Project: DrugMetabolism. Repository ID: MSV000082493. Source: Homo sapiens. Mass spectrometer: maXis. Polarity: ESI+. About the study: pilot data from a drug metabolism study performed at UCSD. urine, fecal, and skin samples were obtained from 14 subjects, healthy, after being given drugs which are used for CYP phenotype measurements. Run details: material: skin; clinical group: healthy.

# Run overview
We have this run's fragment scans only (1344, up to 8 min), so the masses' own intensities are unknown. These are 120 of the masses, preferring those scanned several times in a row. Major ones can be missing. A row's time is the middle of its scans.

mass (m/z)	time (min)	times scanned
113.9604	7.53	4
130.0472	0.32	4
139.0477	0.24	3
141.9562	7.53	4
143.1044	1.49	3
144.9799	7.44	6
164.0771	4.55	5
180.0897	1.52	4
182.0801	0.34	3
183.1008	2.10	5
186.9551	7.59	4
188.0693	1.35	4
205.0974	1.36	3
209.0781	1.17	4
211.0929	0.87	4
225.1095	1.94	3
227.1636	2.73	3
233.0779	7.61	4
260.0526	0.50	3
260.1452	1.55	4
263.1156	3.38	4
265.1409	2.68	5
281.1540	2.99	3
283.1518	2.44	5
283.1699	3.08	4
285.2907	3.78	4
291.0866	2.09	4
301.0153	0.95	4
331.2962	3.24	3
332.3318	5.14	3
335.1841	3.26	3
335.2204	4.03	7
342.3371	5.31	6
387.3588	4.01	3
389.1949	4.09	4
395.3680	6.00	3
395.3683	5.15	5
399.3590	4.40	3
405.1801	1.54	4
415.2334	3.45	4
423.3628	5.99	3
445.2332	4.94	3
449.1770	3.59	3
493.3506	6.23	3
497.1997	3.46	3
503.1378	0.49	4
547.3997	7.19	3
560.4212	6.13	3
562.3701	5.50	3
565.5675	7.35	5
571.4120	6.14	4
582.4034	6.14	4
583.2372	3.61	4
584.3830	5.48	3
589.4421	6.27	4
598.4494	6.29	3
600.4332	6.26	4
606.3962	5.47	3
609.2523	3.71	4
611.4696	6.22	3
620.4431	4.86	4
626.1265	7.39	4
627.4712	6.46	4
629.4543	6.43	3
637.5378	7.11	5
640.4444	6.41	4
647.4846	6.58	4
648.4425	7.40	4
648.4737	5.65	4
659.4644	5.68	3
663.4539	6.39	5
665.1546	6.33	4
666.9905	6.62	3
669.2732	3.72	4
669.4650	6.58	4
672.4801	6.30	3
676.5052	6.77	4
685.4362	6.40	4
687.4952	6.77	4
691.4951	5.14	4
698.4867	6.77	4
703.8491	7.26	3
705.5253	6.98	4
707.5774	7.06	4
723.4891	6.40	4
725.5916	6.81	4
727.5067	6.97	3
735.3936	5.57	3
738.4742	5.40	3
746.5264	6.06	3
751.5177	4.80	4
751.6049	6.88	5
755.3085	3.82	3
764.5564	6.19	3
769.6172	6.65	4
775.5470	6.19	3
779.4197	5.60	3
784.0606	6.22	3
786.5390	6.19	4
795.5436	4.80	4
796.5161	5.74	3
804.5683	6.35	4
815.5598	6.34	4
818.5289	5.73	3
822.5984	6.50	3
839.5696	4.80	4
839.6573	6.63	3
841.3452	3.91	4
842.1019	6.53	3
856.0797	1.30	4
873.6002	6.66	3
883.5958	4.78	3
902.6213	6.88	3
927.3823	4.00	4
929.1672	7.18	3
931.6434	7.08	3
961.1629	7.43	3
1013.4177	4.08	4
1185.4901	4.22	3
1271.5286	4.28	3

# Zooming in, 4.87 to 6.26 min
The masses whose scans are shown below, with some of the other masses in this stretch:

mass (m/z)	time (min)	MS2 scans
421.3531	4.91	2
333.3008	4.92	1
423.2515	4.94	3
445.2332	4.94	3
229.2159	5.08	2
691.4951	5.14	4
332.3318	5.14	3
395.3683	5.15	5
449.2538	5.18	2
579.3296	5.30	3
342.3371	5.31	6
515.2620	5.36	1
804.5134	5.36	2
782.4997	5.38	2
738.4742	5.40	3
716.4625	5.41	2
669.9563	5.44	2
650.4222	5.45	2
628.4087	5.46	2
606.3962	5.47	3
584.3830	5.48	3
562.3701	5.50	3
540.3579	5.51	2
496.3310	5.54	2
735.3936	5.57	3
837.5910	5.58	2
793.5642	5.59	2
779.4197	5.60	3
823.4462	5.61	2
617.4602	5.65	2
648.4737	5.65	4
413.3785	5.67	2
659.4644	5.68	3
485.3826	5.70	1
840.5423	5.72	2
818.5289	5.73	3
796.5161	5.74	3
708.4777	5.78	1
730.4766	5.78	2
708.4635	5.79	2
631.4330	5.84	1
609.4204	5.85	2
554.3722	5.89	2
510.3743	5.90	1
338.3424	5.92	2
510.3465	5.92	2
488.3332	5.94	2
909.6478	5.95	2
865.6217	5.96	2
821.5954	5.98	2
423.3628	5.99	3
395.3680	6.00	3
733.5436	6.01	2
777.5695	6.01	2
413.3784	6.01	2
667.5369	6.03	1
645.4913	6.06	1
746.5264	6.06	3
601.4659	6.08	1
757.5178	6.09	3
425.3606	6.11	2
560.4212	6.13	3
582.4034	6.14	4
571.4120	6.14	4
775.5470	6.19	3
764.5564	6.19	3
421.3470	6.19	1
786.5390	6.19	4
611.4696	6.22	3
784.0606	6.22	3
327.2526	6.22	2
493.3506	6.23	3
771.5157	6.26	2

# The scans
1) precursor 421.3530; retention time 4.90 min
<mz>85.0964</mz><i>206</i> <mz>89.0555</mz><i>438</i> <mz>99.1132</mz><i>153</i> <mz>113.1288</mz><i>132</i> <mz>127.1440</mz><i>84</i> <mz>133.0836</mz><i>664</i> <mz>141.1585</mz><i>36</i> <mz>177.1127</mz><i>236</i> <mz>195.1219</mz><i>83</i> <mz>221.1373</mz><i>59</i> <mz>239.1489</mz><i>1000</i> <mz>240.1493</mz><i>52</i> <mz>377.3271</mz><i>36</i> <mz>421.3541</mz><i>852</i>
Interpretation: Ion formula C23H49O6+; adduct and structure open. This scan alone may not settle the call.

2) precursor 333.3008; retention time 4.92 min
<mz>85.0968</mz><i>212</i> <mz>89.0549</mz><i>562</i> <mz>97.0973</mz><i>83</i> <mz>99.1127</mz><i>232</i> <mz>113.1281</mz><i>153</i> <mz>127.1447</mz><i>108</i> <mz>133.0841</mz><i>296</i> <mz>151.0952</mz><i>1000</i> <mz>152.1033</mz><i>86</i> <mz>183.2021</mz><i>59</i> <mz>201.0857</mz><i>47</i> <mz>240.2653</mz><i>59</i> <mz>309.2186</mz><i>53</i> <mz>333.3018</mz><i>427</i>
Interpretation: Likely formula C19H40O4 ([M+H]+, ion C19H41O4+). This scan alone may not settle the call. Confidence 0.84.
Chance of each structure for C19H40O4 [M+H]+:
2-[2-(2-tridecoxyethoxy)ethoxy]ethanol, CCCCCCCCCCCCCOCCOCCOCCO: 0.35
2-[2-(2-tridecan-6-yloxyethoxy)ethoxy]ethanol, CCCCCCCC(CCCCC)OCCOCCOCCO: 0.04
2-[2-[2-(2-pentyloctoxy)ethoxy]ethoxy]ethanol, CCCCCCC(CCCCC)COCCOCCOCCO: 0.03
something else: 0.58
Fragment ions:
333.3018 = C19H41O4+ (precursor)
151.0952 = C6H15O4+

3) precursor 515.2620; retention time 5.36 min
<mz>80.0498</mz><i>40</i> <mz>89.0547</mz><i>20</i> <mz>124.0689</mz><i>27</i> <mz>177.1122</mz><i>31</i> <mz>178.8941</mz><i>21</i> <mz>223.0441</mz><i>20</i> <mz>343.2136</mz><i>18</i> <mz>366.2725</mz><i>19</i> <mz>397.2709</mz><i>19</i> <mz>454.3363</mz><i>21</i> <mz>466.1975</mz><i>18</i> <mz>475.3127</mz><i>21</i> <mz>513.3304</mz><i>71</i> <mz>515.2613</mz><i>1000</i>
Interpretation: By mass alone: 80.0498 C5H6N+. No confident formula. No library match.

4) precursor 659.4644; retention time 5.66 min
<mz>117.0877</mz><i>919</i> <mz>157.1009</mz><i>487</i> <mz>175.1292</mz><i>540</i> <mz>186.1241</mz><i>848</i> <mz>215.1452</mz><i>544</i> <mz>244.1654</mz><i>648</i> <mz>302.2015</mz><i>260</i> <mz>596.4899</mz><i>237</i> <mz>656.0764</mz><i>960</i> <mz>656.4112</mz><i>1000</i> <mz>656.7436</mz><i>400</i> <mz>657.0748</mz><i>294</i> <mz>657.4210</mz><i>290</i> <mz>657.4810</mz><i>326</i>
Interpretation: By mass alone: 157.1009 C12H13+. No confident formula. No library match.

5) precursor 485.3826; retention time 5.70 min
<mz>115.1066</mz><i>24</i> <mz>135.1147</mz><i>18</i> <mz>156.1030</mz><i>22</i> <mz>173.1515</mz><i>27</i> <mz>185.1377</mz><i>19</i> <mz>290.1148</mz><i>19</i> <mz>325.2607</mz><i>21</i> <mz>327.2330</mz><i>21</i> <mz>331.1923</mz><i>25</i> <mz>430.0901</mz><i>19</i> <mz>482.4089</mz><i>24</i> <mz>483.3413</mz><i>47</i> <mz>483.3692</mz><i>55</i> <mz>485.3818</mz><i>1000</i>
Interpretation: Ion formula C26H54NaO6+; adduct and structure open. This ion alone may not settle the call.

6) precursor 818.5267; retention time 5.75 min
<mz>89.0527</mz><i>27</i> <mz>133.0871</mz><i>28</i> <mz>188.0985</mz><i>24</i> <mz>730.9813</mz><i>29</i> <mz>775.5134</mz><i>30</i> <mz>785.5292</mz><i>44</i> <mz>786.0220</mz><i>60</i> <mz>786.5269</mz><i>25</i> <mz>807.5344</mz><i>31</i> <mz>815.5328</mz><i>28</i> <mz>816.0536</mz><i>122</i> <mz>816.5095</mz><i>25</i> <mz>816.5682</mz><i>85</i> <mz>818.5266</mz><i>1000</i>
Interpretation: Neutral losses: HNCO to 775.5134. No confident formula. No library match.

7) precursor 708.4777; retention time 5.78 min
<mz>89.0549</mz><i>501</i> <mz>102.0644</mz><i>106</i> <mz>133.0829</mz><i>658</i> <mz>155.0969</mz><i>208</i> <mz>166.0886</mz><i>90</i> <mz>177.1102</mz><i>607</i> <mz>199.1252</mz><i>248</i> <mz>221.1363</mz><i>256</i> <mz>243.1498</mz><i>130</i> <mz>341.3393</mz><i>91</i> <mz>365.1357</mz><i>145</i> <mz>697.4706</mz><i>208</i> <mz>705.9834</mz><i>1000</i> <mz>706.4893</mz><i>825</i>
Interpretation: By mass alone: 102.0644 C3H8N3O+. No confident formula. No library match.

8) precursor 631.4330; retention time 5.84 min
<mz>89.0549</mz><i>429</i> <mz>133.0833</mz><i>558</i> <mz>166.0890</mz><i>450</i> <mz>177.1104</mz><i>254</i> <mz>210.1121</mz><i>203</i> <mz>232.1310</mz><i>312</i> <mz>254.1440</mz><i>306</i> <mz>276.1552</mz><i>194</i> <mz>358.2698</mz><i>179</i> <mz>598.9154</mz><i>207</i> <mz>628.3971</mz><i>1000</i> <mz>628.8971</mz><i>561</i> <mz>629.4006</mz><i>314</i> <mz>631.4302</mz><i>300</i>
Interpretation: No confident formula. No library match.

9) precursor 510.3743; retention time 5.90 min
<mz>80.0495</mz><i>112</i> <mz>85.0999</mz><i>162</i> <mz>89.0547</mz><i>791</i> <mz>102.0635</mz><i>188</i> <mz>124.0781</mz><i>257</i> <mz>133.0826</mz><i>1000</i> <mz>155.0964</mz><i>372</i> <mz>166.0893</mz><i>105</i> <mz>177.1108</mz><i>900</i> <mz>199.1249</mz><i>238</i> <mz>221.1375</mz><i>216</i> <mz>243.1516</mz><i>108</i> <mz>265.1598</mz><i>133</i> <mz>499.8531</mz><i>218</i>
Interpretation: By mass alone: 85.0999 C6H13+, 80.0495 C5H6N+. No confident formula. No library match.

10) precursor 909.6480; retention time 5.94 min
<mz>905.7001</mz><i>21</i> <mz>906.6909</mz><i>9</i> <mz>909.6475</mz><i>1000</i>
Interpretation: Ion formula probably C46H94NaO15+. This ion alone may not settle the call.

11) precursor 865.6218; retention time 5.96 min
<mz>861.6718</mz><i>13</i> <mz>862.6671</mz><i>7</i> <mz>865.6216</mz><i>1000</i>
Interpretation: Ion formula probably C44H90NaO14+. This ion alone may not settle the call.

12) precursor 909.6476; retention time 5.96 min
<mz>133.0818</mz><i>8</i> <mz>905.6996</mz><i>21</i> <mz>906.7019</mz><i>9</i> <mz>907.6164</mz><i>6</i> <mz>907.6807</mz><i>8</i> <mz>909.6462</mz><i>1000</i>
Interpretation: Ion formula probably C46H94NaO15+. This ion alone may not settle the call.

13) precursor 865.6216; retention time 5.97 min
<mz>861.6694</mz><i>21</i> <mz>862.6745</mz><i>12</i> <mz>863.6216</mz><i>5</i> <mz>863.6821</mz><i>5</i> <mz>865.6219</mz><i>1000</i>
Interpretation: Ion formula probably C44H90NaO14+. This ion alone may not settle the call.

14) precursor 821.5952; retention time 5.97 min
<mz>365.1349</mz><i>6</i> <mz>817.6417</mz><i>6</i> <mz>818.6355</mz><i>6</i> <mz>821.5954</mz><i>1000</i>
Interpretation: Ion formula probably C42H86NaO13+. This ion alone may not settle the call.

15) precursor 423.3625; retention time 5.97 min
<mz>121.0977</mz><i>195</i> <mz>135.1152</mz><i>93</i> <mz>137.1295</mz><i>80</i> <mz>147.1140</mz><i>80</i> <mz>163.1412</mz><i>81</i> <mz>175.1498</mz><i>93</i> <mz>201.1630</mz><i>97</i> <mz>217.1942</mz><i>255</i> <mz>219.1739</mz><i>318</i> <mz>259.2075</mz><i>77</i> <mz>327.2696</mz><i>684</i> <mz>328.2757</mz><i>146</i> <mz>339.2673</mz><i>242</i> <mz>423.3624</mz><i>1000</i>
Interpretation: Likely formula C30H46O ([M+H]+, ion C30H47O+). Confidence 0.84.
Fragment ions:
423.3624 = C30H47O+ (precursor)
339.2673 = C24H35O+ (loss of C6H12)
327.2696 = C23H35O+ (loss of C7H12)
219.1739 = C15H23O+
217.1942 = C16H25+
201.1630 = C15H21+
135.1152 = C10H15+

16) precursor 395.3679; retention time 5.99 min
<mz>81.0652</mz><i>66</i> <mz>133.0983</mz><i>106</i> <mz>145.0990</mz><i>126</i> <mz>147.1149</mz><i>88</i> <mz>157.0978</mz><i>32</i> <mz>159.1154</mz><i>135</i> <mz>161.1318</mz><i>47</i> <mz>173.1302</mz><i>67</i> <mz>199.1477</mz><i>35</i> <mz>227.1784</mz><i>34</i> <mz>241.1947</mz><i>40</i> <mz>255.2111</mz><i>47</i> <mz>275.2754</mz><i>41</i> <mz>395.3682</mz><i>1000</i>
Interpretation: Ion formula probably C29H47+. Confidence 0.88. Likely class: Steroids and steroid derivatives.
Chance of each structure:
Ikshusterol, CCC(CCC(C)C1CCC2C3C(O)C=C4CC(O)CCC4(C)C3CCC12C)C(C)C as [M+H-2H2O]+: 0.19
Stigmast-4-ene-3,6-diol, CCC(CCC(C)C1CCC2C3CC(O)C4=CC(O)CCC4(C)C3CCC12C)C(C)C as [M+H-2H2O]+: 0.04
CCC(CCC(C)C1CCC2C3C=CC4=CC=CCC4(C)C3CCC12C)C(C)C as [M+H]+: 0.04
something else: 0.73
Fragment ions:
395.3682 = C29H47+ (precursor)
255.2111 = C19H27+
241.1947 = C18H25+
227.1784 = C17H23+
199.1477 = C15H19+
173.1302 = C13H17+
161.1318 = C12H17+
159.1154 = C12H15+
147.1149 = C11H15+
145.0990 = C11H13+

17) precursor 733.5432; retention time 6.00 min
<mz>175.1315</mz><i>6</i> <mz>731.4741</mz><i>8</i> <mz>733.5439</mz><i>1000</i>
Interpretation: Ion formula C38H78NaO11+; adduct and structure open. This ion alone may not settle the call.

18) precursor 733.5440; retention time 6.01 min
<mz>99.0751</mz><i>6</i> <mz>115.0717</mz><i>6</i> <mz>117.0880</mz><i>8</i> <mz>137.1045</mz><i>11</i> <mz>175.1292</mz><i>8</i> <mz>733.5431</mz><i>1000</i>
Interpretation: Ion formula C38H78NaO11+; adduct and structure open. This ion alone may not settle the call.

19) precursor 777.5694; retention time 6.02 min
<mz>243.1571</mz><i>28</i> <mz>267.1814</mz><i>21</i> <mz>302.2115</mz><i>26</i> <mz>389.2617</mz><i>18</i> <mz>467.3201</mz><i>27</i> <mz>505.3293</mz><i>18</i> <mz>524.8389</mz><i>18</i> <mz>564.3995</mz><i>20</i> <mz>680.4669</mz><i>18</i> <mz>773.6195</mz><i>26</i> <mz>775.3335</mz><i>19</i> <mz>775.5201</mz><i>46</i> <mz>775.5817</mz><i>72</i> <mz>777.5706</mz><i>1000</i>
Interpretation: Ion formula C40H82NaO12+; adduct and structure open. This ion alone may not settle the call.

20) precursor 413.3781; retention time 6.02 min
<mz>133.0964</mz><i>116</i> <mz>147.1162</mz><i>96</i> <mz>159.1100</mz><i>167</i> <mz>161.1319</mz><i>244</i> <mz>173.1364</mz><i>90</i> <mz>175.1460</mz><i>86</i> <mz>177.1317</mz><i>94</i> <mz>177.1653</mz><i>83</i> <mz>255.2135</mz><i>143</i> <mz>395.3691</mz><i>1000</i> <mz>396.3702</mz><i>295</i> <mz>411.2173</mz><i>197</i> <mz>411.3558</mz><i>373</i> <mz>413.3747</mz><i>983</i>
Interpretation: Ion formula C29H49O+; adduct and structure open.

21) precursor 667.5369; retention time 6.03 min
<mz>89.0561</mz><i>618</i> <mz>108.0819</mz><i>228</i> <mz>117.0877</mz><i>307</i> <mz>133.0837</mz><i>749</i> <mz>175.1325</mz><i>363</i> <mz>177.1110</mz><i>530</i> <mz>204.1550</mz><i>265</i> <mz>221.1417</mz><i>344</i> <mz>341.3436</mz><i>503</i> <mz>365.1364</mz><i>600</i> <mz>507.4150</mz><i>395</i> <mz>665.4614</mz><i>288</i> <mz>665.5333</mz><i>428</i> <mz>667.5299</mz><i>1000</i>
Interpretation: Ion formula probably C36H75O10+.

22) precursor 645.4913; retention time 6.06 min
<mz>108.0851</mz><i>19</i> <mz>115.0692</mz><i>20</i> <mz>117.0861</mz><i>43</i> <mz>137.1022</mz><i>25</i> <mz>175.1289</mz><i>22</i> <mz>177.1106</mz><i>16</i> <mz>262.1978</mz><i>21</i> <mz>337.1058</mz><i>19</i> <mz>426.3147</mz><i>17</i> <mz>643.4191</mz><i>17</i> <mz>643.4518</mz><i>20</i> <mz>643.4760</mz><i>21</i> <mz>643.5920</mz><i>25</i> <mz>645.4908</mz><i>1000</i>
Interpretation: Ion formula C34H70NaO9+; adduct and structure open. This ion alone may not settle the call.

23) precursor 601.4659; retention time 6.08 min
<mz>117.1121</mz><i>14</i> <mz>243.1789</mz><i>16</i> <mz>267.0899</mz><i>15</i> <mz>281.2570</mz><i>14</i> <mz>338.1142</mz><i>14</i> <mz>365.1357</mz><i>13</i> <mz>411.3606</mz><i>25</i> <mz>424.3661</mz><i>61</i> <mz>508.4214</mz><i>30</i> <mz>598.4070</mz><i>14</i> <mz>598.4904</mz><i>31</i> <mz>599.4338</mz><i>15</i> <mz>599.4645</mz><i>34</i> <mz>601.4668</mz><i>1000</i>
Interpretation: Ion formula C32H66NaO8+; adduct and structure open. This ion alone may not settle the call.

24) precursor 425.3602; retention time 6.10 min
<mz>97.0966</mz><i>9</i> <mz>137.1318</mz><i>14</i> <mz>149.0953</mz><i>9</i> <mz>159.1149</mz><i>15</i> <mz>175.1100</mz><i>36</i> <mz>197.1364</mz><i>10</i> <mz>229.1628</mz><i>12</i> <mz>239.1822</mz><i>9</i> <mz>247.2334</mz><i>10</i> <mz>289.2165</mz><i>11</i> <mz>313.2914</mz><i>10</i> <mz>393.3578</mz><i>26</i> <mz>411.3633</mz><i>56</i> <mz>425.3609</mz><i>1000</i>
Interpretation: Ion formula C24H50NaO4+; adduct and structure open. This ion alone may not settle the call.

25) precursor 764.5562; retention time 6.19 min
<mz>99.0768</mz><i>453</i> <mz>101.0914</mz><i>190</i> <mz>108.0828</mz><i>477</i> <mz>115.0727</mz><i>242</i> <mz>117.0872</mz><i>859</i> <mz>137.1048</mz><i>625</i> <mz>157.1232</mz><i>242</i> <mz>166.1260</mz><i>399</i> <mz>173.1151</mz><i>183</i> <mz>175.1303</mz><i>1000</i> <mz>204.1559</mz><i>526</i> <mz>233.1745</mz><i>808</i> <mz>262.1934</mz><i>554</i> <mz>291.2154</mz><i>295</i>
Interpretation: Ion formula probably C42H79NNaO9+. This ion alone may not settle the call. Some main peaks are unassigned, so the spectrum may be mixed.

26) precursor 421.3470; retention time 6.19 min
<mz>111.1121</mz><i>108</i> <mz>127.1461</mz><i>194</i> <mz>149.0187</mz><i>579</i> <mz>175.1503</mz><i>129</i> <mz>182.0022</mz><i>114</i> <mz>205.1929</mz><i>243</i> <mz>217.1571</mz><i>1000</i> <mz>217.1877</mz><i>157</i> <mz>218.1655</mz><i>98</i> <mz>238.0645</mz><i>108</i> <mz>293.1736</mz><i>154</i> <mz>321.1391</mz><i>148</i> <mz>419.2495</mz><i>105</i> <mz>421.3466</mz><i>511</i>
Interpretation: Ion formula probably C30H45O+. This scan alone may not settle the call.

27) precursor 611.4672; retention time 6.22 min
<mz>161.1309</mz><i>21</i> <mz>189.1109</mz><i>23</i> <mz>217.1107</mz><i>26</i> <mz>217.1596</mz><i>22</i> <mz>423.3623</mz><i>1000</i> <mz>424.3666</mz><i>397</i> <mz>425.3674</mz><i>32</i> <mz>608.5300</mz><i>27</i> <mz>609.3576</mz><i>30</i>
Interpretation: Likely formula C39H62O5 ([M+H]+, ion C39H63O5+). Confidence 0.86. Likely class: Prenol lipids.
Fragment ions:
423.3623 = C30H47O+

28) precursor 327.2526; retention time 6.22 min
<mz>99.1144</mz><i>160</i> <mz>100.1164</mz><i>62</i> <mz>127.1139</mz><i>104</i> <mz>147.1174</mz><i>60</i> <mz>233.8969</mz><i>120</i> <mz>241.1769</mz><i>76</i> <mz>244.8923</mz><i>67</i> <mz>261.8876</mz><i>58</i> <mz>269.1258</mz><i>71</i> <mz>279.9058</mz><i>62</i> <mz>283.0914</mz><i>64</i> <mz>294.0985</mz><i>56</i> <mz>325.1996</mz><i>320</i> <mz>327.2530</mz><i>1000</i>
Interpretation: Ion formula probably C19H35O4+. This scan alone may not settle the call.

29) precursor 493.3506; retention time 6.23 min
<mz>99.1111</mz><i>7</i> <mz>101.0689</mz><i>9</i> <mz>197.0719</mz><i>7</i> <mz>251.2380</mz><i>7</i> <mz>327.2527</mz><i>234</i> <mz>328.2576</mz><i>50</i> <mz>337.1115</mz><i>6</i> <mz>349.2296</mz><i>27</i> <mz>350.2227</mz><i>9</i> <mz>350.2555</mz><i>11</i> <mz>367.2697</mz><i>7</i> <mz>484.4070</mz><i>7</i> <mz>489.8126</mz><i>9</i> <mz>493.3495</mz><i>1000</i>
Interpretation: Ion formula probably C27H50NaO6+.
Fragment ions:
493.3495 = C27H50NaO6+ (precursor)
327.2527 = C19H35O4+

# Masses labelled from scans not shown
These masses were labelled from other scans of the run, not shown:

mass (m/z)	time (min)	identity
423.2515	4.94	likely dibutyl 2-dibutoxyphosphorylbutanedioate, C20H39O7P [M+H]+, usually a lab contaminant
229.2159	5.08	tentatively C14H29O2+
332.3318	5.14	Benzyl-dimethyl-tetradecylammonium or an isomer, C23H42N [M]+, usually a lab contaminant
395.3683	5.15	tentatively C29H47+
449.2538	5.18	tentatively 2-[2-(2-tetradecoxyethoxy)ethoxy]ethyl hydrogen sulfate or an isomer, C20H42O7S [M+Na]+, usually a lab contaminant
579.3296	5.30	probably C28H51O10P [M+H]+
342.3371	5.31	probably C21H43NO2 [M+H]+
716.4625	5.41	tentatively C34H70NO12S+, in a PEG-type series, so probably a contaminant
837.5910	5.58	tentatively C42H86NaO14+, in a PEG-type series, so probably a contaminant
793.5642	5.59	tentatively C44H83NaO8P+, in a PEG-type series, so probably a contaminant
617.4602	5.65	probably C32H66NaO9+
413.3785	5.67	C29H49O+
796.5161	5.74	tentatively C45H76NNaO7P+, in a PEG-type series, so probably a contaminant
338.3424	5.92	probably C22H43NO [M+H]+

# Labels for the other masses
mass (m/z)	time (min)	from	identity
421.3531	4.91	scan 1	probably C23H49O6+
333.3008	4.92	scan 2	probably C19H40O4 [M+H]+
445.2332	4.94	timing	probably [M+Na]+ of the molecule that gives 423.2515 (likely dibutyl 2-dibutoxyphosphorylbutanedioate), usually a lab contaminant
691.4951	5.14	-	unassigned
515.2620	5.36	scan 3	unassigned
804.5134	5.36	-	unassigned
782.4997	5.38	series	likely an ethoxylated polymer, in a series 44.026 Da apart in neutral mass
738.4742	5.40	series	likely an ethoxylated polymer, in a series 44.026 Da apart in neutral mass
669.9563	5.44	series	likely an ethoxylated polymer, in a series 44.026 Da apart in neutral mass
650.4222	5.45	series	likely an ethoxylated polymer, in a series 44.026 Da apart in neutral mass
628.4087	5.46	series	likely an ethoxylated polymer, in a series 44.026 Da apart in neutral mass
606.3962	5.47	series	likely an ethoxylated polymer, in a series 44.026 Da apart in neutral mass
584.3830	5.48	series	likely an ethoxylated polymer, in a series 44.026 Da apart in neutral mass
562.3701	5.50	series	likely an ethoxylated polymer, in a series 44.026 Da apart in neutral mass
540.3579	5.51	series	likely an ethoxylated polymer, in a series 44.026 Da apart in neutral mass
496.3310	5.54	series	likely an ethoxylated polymer, in a series 44.026 Da apart in neutral mass
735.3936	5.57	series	likely an ethoxylated polymer, in a series 44.026 Da apart in neutral mass
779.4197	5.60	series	likely an ethoxylated polymer, in a series 44.026 Da apart in neutral mass
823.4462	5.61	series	likely an ethoxylated polymer, in a series 44.026 Da apart in neutral mass
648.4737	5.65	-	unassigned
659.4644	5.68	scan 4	unassigned
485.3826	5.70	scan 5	probably C26H54NaO6+
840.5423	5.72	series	likely an ethoxylated polymer, in a series 44.026 Da apart in neutral mass
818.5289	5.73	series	likely an ethoxylated polymer, in a series 44.026 Da apart in neutral mass
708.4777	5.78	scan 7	unassigned
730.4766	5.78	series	likely an ethoxylated polymer, in a series 44.026 Da apart in neutral mass
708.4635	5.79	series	likely an ethoxylated polymer, in a series 44.026 Da apart in neutral mass
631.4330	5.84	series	likely an ethoxylated polymer, in a series 44.026 Da apart in neutral mass
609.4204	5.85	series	likely an ethoxylated polymer, in a series 44.026 Da apart in neutral mass
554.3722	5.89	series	likely an ethoxylated polymer, in a series 44.026 Da apart in neutral mass
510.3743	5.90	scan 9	unassigned
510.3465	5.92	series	likely an ethoxylated polymer, in a series 44.026 Da apart in neutral mass
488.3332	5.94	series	likely an ethoxylated polymer, in a series 44.026 Da apart in neutral mass
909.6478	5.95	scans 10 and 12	tentatively C46H94NaO15+, in a PEG-type series, so probably a contaminant
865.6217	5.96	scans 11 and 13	tentatively C44H90NaO14+, in a PEG-type series, so probably a contaminant
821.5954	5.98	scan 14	tentatively C42H86NaO13+, in a PEG-type series, so probably a contaminant
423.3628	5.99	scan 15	probably C30H46O [M+H]+
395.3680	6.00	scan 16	tentatively C29H47+
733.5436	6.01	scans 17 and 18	probably C38H78NaO11+, in a PEG-type series, so probably a contaminant
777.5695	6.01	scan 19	probably C40H82NaO12+, in a PEG-type series, so probably a contaminant
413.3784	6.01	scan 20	probably C29H49O+
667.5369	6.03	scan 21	tentatively C36H75O10+
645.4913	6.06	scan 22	probably C34H70NaO9+, in a PEG-type series, so probably a contaminant
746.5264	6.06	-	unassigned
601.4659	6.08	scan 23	probably C32H66NaO8+, in a PEG-type series, so probably a contaminant
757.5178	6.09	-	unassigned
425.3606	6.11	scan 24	probably C24H50NaO4+
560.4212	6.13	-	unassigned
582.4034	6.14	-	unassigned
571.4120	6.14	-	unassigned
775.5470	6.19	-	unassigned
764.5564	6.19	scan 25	tentatively C42H79NNaO9+ (the spectrum may be mixed)
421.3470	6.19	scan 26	tentatively C30H45O+
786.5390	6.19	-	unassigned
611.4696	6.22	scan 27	probably C39H62O5 [M+H]+
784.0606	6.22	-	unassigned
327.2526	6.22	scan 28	tentatively C19H35O4+
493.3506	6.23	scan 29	tentatively C27H50NaO6+
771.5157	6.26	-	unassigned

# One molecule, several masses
- At 4.94 min, 2 masses probably come from one molecule, likely dibutyl 2-dibutoxyphosphorylbutanedioate (C20H39O7P), usually a lab contaminant: 423.2515 [M+H]+ and 445.2332 [M+Na]+.